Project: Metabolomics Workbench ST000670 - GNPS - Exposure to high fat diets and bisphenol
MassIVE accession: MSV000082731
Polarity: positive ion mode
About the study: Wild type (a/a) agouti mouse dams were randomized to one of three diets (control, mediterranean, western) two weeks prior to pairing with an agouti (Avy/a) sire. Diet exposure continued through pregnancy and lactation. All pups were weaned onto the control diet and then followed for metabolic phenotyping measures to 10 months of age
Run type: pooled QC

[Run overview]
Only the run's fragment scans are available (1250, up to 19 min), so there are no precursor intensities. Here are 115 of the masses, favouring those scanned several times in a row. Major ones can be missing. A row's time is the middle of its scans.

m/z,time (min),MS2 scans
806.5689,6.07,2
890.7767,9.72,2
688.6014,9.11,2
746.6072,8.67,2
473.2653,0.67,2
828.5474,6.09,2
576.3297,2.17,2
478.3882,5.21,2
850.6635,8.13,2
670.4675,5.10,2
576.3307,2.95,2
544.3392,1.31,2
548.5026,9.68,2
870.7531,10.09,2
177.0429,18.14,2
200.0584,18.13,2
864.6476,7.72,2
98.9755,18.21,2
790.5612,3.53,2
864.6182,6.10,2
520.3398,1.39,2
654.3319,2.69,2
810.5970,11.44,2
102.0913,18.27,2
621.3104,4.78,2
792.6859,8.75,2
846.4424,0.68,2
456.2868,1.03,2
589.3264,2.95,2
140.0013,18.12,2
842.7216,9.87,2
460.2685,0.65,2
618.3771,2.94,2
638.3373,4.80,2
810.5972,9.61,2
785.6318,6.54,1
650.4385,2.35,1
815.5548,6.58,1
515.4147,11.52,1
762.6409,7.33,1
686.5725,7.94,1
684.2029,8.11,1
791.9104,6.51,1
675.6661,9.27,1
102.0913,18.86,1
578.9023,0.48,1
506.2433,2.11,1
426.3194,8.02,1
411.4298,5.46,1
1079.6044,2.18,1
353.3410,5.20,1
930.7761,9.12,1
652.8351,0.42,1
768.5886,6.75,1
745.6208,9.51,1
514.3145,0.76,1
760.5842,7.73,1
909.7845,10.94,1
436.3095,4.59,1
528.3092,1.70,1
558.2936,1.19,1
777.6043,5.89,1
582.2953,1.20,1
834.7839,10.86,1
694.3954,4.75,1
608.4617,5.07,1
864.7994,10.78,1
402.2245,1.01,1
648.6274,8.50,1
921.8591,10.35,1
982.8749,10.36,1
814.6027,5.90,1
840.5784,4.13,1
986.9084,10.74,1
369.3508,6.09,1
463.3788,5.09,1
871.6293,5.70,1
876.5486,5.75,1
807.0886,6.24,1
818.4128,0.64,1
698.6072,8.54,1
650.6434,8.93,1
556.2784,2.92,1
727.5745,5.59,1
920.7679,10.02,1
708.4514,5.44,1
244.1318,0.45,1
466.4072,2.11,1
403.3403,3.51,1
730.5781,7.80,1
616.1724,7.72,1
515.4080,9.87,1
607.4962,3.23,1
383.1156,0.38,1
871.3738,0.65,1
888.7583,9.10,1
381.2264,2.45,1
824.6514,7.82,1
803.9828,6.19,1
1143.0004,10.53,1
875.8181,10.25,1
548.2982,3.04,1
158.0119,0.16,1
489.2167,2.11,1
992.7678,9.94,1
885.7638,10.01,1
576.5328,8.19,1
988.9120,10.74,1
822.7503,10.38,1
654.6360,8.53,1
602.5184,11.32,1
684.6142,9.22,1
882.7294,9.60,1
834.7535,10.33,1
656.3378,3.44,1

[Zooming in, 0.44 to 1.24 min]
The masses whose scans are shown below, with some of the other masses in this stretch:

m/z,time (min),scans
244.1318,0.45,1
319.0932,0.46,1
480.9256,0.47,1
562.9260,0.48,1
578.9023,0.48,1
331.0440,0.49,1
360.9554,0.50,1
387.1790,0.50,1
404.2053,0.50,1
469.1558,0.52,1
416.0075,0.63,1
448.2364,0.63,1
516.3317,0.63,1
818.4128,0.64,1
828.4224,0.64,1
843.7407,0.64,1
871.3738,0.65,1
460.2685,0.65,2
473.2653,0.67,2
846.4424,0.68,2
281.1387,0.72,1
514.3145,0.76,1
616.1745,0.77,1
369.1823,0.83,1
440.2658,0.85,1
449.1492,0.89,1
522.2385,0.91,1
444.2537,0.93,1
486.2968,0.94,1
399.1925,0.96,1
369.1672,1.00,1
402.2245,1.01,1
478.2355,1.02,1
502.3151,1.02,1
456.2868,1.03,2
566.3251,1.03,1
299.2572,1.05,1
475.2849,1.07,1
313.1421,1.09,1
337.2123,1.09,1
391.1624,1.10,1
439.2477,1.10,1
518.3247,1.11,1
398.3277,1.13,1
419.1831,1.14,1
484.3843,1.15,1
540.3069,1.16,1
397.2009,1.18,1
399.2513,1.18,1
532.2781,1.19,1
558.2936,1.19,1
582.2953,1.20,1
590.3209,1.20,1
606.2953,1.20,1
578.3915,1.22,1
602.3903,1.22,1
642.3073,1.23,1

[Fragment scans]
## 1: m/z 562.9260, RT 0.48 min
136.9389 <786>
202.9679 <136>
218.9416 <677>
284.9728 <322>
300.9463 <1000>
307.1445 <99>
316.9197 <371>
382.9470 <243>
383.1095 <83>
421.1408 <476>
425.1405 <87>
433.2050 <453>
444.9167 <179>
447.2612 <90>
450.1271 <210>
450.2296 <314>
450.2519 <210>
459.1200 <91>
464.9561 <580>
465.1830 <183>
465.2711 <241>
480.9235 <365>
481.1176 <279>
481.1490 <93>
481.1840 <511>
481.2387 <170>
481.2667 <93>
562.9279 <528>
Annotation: Reads as inorganic or metal-containing ion. A better scan would help confirm this.

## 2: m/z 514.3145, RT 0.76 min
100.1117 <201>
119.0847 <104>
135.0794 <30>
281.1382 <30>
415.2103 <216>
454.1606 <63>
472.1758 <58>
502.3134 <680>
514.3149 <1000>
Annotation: Small ions: 119.0847 C9H11+, 100.1117 C6H14N+. Formula candidates: C30H44NO6+ 0.48. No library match.

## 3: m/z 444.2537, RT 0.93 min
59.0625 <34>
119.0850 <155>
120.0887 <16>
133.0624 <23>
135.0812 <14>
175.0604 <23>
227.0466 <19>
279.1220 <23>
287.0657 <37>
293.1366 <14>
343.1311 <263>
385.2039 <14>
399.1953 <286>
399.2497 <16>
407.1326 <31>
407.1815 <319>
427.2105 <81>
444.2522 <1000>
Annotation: Neutral losses: C2H7N to 399.1953. Small ions: 119.0850 C9H11+. No confident formula. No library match.

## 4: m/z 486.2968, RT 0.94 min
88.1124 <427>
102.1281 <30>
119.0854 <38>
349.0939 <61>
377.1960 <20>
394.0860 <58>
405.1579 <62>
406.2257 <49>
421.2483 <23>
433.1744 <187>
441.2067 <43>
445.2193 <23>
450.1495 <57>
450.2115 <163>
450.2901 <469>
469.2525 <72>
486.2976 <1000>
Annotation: Small ions: 119.0854 C9H11+, 102.1281 C6H16N+, 88.1124 C5H14N+. No confident formula. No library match.

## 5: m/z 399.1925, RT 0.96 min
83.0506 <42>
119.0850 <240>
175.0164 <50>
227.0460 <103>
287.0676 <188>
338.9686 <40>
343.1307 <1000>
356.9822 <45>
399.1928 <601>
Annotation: Neutral losses: C4H8 to 343.1307. Small ions: 119.0850 C9H11+. Formula candidates: C25H28NaO3+ 0.10. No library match.

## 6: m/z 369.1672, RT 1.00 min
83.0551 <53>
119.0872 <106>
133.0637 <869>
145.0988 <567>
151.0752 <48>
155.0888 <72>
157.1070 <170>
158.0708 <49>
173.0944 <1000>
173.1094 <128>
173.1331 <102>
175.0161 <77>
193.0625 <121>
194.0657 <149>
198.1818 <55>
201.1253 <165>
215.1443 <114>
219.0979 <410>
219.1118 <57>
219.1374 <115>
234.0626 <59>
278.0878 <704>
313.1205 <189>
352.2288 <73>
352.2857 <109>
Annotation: Ion formula probably C20H26NaO5+. A better scan would help confirm this.

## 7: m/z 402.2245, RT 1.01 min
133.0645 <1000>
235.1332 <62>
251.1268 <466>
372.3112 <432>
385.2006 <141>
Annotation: Ion formula probably C23H32NO5+.
Fragment ions:
385.2006: C23H29O5+ (NH3 lost)
251.1268: C14H19O4+ (C9H13NO lost)
235.1332: C14H19O3+ (C9H13NO2 lost)
133.0645: C9H9O+

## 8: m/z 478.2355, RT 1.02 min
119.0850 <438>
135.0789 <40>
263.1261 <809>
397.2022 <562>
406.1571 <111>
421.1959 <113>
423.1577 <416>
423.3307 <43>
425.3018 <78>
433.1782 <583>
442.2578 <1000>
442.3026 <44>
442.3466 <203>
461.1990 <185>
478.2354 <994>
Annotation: Neutral losses: HCl to 442.2578, C2H7N to 433.1782. Small ions: 119.0850 C9H11+. No confident formula. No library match.

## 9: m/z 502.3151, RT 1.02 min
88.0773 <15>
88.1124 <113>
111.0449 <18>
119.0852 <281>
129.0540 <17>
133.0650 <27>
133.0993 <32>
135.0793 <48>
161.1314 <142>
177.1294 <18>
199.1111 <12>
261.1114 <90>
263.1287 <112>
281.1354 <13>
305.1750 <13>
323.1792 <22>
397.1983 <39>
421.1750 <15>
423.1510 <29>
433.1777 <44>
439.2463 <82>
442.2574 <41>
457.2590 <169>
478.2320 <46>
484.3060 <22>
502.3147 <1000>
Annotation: Neutral losses: C2H7N to 457.2590. Small ions: 119.0852 C9H11+, 88.1124 C5H14N+. No confident formula. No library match.

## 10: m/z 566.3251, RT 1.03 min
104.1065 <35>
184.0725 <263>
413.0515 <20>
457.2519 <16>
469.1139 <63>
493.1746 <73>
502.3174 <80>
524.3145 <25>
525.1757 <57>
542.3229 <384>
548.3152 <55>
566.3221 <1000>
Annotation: Neutral losses: H2O to 548.3152. Formula candidates: C30H49NO7P+ 0.58. The first would be C30H48NO7P as [M+H]+. Under C30H49NO7P+: assigned ions: 548.3152 C30H47NO6P+, 524.3145 C28H47NO6P+, 457.2519 C27H38O4P+, 184.0725 C5H15NO4P+, 104.1065 C5H14NO+. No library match.

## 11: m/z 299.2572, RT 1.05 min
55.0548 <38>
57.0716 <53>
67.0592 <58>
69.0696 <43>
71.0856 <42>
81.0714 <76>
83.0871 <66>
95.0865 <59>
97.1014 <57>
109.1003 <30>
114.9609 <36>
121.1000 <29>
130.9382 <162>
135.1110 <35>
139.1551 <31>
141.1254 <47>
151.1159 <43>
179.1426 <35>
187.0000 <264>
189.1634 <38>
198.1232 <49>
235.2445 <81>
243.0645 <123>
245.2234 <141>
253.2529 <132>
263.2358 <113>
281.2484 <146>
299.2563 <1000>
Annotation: Ion formula C18H35O3+; adduct and structure open.

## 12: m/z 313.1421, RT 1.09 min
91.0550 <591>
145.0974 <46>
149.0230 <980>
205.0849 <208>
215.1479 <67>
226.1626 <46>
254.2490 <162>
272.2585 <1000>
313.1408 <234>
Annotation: Ion formula C19H21O4+; adduct and structure open.
Fragment ions:
313.1408: C19H21O4+ (precursor)
205.0849: C12H13O3+ (C7H8O lost)
149.0230: C8H5O3+ (C11H16O lost)
91.0550: C7H7+

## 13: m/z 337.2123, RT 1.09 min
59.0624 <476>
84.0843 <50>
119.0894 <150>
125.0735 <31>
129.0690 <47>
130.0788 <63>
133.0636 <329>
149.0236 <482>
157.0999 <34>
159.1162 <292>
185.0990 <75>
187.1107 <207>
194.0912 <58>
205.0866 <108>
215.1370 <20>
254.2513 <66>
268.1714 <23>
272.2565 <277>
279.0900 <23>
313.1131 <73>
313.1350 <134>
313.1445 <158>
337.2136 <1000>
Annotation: Small ions: 159.1162 C12H15+, 129.0690 C10H9+. No confident formula. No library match.

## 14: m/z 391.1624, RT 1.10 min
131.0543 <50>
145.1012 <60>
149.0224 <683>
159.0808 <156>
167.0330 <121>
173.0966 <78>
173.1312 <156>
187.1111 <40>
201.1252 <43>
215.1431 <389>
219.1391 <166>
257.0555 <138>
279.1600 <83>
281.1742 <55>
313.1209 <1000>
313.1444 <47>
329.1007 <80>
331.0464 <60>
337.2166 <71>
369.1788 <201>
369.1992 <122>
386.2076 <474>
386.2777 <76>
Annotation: Ion formula probably C21H24N2NaO4+. This ion alone may not settle the call.
Fragment ions:
313.1444: C19H21O4+ (C2H3N2Na lost)
313.1209: C20H18NaO2+ (CH6N2O2 lost)
257.0555: C13H9N2O4+ (C8H15Na lost)
215.1431: C15H19O+ (C6H5N2NaO3 lost)
201.1252: C12H18NaO+ (C9H6N2O3 lost)
187.1111: C13H15O+
173.0966: C12H13O+
167.0330: C8H7O4+
159.0808: C11H11O+
149.0224: C8H5O3+
145.1012: C11H13+

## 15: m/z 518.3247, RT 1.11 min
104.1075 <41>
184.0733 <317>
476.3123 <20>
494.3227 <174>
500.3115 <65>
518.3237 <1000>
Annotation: Fragments are those of a lysophosphatidylcholine. Mass fits LPC 18:3, C26H48NO7P, as [M+H]+.
Fragment ions:
518.3237: C26H49NO7P+ (precursor)
500.3115: C26H47NO6P+ (H2O lost)
476.3123: C24H47NO6P+ (C2H2O lost)
184.0733: C5H15NO4P+
104.1075: C5H14NO+

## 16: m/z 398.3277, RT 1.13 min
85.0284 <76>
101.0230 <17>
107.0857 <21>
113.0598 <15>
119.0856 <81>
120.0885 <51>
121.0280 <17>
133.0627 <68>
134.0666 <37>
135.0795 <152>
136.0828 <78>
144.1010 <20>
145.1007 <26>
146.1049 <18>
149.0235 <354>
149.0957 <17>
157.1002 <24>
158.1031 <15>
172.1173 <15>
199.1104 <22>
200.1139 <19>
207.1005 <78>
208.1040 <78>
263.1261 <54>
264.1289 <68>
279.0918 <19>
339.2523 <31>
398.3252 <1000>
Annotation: Ion formula probably C23H44NO4+. A better scan would help confirm this.

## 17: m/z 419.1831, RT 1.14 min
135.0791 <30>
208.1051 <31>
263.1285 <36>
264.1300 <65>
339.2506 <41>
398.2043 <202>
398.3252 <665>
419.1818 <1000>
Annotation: Ion formula probably C24H28NaO5+.

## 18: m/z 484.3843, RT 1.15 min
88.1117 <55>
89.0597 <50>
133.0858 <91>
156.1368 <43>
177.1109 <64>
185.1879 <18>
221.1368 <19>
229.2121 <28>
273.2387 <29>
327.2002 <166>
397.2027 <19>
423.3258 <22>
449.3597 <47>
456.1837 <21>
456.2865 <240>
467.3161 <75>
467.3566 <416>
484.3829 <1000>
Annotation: Neutral losses: NH3 to 467.3566. Small ions: 133.0858 C6H13O3+, 89.0597 C4H9O2+, 88.1117 C5H14N+. No confident formula. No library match.

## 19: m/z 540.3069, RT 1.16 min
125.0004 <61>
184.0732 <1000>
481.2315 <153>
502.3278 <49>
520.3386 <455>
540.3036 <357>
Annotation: Elutes with scan 15, and together they fit one molecule, C26H48NO7P, as [M+H]+ there and [M+Na]+ here. That would make the ion C26H48NNaO7P+.
Fragment ions:
540.3036: C26H48NNaO7P+ (precursor)
481.2315: C23H39NaO7P+ (C3H9N lost)

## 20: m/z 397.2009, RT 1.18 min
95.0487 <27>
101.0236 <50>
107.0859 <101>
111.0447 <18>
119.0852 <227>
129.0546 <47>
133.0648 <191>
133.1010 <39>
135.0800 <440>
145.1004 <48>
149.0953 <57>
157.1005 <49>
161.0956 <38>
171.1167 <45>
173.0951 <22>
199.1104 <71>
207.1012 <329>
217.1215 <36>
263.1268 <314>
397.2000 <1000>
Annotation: Ion formula probably C24H29O5+.
Fragment ions:
397.2000: C24H29O5+ (precursor)
263.1268: C15H19O4+ (C9H10O lost)
217.1215: C14H17O2+ (C10H12O3 lost)
207.1012: C12H15O3+ (C12H14O2 lost)
173.0951: C12H13O+
171.1167: C13H15+
161.0956: C11H13O+
157.1005: C12H13+
149.0953: C10H13O+
145.1004: C11H13+
135.0800: C9H11O+
133.1010: C10H13+
133.0648: C9H9O+
129.0546: C6H9O3+
119.0852: C9H11+
111.0447: C6H7O2+
107.0859: C8H11+
101.0236: C4H5O3+
95.0487: C6H7O+
Possible structures for C24H30O6 [M+H-H2O]+ (probability):
Dimethyldibenzylidene sorbitol, Cc1ccc(C2OC3COC(c4ccc(C)c(C)c4)OC3C(C(O)CO)O2)cc1C: 10%
Cc1cc(C)cc(C2OC3COC(c4cc(C)cc(C)c4)OC3C(C(O)CO)O2)c1: 3%
none of these: 87%

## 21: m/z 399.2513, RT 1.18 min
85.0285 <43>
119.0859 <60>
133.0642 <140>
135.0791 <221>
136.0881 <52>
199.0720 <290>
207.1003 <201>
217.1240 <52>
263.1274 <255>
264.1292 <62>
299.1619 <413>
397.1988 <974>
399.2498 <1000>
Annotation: Ion formula probably C18H40O7P+. A better scan would help confirm this.

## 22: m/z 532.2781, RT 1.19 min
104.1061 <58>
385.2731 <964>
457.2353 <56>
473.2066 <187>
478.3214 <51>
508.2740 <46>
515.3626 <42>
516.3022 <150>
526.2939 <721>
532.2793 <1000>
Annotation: Neutral losses: C3H9N to 473.2066. Small ions: 104.1061 C5H14NO+. No confident formula. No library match.

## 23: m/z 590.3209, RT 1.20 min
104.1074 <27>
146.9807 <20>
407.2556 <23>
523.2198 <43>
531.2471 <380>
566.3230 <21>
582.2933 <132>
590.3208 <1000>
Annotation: Tentatively the lipid LPC 22:6 (C30H50NO7P, [M+Na]+).
Fragment ions:
590.3208: C30H50NNaO7P+ (precursor)
531.2471: C27H41NaO7P+ (C3H9N lost)
146.9807: C2H5NaO4P+
104.1074: C5H14NO+

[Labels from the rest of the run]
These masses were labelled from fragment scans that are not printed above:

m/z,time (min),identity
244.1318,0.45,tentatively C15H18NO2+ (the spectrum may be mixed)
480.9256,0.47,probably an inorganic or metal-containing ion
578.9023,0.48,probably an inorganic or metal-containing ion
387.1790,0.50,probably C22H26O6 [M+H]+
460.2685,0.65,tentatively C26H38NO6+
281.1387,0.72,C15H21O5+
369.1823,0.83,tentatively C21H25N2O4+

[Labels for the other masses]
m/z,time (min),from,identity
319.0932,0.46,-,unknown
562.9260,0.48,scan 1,probably an inorganic or metal-containing ion
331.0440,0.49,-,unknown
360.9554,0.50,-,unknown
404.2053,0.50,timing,probably [M+NH4]+ of the molecule that gives 387.1790 (C22H26O6)
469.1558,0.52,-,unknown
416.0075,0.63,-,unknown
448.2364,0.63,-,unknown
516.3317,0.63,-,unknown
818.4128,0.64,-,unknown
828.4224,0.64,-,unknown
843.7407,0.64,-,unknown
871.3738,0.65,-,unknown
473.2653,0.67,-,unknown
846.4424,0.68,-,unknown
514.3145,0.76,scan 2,unknown
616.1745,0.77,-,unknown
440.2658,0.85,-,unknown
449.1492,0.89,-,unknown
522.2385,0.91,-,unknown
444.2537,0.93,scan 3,unknown
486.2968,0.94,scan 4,unknown
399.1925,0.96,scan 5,unknown
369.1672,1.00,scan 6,tentatively C20H26NaO5+
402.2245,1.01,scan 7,tentatively C23H32NO5+
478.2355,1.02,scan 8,unknown
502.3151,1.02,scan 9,unknown
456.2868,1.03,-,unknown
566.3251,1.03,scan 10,unknown
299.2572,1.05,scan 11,probably C18H35O3+
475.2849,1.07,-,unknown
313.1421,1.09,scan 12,C19H21O4+
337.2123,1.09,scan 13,unknown
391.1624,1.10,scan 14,tentatively C21H24N2NaO4+
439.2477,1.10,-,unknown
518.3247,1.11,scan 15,"LPC 18:3, C26H48NO7P [M+H]+"
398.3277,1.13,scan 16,tentatively C23H44NO4+
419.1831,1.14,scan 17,tentatively C24H28NaO5+
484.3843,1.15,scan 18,unknown
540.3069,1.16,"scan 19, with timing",probably [M+Na]+ of the molecule that gives 518.3247 (LPC 18:3)
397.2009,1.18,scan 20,tentatively C24H29O5+
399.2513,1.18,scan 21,tentatively C18H40O7P+
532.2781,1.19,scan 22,unknown
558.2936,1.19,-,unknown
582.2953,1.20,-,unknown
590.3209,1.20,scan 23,"tentatively LPC 22:6, C30H50NO7P [M+Na]+"
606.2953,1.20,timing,probably [M+K]+ of the molecule that gives 590.3209 (tentatively LPC 22:6)
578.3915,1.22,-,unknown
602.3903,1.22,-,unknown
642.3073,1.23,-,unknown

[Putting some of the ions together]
- At 0.50 min, 2 masses probably come from one molecule, C22H26O6: 387.1790 [M+H]+ and 404.2053 [M+NH4]+.
- At 1.11 min, 2 masses probably come from one molecule, LPC 18:3 (C26H48NO7P): 518.3247 [M+H]+ and 540.3069 [M+Na]+.
- At 1.20 min, 2 masses probably come from one molecule, tentatively LPC 22:6 (C30H50NO7P): 590.3209 [M+Na]+ and 606.2953 [M+K]+.